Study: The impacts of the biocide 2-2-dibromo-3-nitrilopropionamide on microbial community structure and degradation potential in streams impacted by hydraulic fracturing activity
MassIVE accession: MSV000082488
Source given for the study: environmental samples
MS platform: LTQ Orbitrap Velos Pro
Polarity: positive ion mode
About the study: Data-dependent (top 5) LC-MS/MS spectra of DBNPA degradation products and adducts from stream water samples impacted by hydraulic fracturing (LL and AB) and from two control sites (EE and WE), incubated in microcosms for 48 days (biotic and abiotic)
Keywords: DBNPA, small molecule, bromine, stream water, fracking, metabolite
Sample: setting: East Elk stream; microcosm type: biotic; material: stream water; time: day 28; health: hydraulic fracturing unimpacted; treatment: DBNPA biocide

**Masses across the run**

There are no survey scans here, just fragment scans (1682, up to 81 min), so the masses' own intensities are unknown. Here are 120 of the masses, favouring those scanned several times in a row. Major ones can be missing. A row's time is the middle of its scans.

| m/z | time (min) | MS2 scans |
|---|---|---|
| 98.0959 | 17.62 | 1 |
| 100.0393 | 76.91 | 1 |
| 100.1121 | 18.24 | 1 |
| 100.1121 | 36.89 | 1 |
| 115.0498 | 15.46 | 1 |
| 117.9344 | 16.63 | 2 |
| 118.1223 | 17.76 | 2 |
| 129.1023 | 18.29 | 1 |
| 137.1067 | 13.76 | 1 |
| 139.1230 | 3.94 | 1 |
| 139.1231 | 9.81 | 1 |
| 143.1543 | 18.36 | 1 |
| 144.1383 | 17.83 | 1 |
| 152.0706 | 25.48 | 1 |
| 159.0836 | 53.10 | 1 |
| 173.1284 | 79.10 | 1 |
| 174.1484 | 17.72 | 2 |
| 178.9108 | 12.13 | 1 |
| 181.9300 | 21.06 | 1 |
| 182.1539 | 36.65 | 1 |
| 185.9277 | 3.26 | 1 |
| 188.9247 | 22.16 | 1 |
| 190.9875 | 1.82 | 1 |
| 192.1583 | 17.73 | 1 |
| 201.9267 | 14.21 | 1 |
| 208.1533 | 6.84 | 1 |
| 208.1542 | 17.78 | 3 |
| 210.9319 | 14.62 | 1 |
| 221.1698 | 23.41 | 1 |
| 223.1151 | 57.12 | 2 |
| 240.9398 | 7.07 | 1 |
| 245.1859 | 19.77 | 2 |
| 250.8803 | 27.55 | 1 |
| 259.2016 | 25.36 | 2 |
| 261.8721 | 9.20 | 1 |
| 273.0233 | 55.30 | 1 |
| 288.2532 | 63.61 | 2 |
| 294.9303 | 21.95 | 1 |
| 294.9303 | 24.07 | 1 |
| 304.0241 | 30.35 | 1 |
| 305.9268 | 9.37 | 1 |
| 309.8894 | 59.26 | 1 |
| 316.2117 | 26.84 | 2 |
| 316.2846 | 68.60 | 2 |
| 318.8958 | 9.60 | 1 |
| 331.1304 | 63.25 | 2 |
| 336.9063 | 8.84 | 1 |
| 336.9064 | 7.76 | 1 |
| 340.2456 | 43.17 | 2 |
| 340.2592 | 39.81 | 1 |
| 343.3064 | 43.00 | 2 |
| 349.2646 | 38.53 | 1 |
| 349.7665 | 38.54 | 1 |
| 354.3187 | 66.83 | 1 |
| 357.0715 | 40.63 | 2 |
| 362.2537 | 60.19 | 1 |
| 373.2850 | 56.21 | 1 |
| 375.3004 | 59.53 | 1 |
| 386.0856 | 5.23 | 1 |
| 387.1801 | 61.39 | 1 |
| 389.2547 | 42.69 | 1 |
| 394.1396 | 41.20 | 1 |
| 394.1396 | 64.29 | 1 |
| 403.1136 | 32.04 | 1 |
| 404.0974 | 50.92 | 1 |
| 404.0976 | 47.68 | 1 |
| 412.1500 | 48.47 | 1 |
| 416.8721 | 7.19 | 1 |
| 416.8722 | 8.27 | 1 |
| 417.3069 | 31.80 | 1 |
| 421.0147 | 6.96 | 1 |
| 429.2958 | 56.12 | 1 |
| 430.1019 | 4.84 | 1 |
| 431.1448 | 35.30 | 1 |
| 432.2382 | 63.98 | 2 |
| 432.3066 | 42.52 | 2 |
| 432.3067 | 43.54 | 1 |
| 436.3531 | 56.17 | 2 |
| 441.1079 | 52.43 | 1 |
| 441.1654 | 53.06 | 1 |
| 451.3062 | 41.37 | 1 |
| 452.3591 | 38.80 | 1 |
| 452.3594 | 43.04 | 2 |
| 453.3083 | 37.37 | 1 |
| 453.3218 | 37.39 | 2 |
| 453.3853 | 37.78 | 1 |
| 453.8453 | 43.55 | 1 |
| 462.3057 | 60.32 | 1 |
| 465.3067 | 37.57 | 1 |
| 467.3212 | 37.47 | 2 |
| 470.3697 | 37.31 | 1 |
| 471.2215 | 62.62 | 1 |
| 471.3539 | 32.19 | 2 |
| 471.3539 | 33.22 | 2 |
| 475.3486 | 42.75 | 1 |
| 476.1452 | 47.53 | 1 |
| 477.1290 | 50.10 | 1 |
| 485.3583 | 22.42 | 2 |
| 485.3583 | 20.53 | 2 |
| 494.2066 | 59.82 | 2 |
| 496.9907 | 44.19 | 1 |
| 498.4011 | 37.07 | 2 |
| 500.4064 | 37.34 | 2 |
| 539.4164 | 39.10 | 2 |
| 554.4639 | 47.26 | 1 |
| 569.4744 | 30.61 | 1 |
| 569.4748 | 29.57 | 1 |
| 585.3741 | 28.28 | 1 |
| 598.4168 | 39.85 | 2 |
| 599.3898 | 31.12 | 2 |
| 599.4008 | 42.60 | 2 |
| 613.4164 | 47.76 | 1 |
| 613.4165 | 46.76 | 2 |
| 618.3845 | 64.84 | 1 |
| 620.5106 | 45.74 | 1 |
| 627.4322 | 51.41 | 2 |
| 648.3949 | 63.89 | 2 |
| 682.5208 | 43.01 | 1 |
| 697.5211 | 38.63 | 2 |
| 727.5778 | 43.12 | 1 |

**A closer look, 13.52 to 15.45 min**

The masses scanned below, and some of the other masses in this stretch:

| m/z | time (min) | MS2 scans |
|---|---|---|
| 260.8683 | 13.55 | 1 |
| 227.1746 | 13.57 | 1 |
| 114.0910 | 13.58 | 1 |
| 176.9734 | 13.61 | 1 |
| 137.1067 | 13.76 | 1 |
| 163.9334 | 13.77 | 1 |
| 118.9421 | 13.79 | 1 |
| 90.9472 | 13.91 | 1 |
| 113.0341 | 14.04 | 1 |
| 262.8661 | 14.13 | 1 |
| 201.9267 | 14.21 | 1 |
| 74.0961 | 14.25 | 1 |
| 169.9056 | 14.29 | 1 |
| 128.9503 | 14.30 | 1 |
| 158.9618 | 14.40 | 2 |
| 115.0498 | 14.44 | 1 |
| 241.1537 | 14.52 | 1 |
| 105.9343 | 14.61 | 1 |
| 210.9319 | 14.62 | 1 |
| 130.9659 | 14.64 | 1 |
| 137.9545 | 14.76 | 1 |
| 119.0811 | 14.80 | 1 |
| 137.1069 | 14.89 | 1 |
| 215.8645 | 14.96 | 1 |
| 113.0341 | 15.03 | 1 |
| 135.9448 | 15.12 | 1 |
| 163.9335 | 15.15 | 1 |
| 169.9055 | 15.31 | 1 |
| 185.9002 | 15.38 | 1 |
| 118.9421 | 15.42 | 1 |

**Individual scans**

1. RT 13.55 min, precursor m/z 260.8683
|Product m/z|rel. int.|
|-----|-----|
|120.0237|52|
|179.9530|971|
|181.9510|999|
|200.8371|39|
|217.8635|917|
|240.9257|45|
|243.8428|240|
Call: Reads as inorganic or metal-containing ion.

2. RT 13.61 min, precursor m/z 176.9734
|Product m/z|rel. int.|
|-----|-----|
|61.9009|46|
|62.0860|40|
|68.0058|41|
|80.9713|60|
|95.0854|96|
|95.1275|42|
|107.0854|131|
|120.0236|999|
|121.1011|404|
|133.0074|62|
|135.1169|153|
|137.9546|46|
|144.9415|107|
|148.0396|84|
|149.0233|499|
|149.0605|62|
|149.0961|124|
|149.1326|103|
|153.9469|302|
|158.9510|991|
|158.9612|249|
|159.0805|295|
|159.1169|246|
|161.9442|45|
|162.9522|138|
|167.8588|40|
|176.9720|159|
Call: Unassigned.

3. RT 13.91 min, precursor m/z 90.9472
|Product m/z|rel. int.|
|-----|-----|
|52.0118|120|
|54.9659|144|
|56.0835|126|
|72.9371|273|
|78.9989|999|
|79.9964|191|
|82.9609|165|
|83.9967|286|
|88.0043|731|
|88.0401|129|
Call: Losses from the precursor: H2O to 72.9371.

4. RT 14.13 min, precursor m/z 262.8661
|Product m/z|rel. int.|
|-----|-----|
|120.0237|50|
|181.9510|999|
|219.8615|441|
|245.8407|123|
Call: Reads as inorganic or metal-containing ion.

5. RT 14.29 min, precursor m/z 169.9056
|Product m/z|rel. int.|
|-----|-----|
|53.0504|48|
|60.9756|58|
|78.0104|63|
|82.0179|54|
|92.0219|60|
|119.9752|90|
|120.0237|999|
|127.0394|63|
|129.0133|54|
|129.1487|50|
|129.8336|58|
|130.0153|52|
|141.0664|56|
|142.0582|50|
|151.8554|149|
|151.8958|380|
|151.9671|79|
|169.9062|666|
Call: Reads as inorganic or metal-containing ion.

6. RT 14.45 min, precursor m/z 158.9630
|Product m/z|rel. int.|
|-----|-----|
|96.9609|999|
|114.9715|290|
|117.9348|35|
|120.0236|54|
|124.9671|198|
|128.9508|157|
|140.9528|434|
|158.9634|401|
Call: Reads as salt cluster ion.

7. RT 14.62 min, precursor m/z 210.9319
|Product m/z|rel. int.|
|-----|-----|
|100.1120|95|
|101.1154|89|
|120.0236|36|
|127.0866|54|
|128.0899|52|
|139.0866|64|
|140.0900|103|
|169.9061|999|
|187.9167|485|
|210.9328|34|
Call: Reads as inorganic or metal-containing ion.

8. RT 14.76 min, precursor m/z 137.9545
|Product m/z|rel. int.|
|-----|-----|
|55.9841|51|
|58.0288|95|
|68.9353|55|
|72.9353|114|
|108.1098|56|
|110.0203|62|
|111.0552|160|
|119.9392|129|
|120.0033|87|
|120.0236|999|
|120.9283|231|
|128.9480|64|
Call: Ion formula probably C2H5BrNO+. Much of the strong signal is not assigned to this ion.

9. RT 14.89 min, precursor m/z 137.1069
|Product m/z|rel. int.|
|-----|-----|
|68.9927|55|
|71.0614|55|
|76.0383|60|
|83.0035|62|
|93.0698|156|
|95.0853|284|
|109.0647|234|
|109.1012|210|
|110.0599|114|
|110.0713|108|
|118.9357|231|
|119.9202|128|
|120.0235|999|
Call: Ion formula probably C8H13N2+. Much of the strong signal is not assigned to this ion.

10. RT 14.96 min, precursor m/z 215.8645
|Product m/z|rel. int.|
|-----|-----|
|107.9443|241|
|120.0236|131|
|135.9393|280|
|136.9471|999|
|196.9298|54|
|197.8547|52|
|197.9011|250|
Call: Reads as inorganic or metal-containing ion.

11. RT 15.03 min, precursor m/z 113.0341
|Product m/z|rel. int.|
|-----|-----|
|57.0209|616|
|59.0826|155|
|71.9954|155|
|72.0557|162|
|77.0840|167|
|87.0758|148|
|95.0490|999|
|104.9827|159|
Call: Ion formula probably C4H5N2O2+. Much of the strong signal is not assigned to this ion.

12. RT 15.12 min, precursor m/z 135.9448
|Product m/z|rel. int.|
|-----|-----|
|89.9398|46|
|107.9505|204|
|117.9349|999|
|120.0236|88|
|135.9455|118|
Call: Reads as inorganic or metal-containing ion.

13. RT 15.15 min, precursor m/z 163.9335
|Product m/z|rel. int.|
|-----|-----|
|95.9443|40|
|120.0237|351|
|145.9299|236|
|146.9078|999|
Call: Ion formula probably C3H3BrNO2+.
Annotated peaks: m/z 146.9078 C3BrO2+ (loss of NH3)

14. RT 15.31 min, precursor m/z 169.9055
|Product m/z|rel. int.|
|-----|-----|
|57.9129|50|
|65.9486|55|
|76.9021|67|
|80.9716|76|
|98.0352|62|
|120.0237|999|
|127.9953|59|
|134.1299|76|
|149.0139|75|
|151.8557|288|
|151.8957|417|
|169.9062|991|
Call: Reads as inorganic or metal-containing ion.

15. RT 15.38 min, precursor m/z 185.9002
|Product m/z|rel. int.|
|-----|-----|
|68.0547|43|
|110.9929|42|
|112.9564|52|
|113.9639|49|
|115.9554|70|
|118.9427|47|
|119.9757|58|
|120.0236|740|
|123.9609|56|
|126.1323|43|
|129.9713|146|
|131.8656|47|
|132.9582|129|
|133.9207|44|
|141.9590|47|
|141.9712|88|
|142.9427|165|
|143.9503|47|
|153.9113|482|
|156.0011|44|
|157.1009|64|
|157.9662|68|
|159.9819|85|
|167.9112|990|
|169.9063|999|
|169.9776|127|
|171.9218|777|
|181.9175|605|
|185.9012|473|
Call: Reads as inorganic or metal-containing ion.

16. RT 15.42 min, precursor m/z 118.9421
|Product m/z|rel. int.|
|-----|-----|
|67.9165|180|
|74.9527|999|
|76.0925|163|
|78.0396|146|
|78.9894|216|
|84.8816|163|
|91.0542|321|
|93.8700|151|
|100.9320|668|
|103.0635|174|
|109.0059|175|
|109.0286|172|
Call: Losses from the precursor: H2O to 100.9320, CO2 to 74.9527.

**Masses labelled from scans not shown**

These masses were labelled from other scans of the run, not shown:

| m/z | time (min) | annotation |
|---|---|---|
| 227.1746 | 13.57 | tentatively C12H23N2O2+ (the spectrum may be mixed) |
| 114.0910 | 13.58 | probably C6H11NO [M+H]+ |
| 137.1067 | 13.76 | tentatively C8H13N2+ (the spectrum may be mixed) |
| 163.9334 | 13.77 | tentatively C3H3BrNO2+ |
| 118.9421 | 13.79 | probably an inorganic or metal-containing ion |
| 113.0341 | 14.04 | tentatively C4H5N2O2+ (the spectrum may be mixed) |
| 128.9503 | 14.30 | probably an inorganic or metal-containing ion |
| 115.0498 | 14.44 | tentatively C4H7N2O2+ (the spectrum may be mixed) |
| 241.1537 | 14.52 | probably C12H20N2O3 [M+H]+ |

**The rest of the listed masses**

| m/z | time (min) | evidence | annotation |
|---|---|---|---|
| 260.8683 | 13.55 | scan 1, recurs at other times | probably an inorganic or metal-containing ion (perhaps background, or a peak's tail) |
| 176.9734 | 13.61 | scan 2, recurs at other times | no label (perhaps background, or a peak's tail) |
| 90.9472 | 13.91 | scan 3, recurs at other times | no label (perhaps background, or a peak's tail) |
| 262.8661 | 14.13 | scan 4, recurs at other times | probably an inorganic or metal-containing ion (perhaps background, or a peak's tail) |
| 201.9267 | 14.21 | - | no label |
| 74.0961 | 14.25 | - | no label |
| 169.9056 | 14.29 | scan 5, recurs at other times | probably an inorganic or metal-containing ion (perhaps background, or a peak's tail) |
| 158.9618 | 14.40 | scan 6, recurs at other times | probably a salt cluster ion (perhaps background, or a peak's tail) |
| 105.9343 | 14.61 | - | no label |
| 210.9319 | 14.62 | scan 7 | probably an inorganic or metal-containing ion |
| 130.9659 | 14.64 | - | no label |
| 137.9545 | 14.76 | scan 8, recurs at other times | tentatively C2H5BrNO+ (the spectrum may be mixed) (perhaps background, or a peak's tail) |
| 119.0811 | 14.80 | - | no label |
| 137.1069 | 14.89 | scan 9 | tentatively C8H13N2+ (the spectrum may be mixed) |
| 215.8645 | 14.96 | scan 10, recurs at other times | probably an inorganic or metal-containing ion (perhaps background, or a peak's tail) |
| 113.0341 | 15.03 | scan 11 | tentatively C4H5N2O2+ (the spectrum may be mixed) |
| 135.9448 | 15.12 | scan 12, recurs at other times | probably an inorganic or metal-containing ion (perhaps background, or a peak's tail) |
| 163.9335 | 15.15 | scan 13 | tentatively C3H3BrNO2+ |
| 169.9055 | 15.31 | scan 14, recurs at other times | probably an inorganic or metal-containing ion (perhaps background, or a peak's tail) |
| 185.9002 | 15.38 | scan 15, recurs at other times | probably an inorganic or metal-containing ion (perhaps background, or a peak's tail) |
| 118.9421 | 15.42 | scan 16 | no label |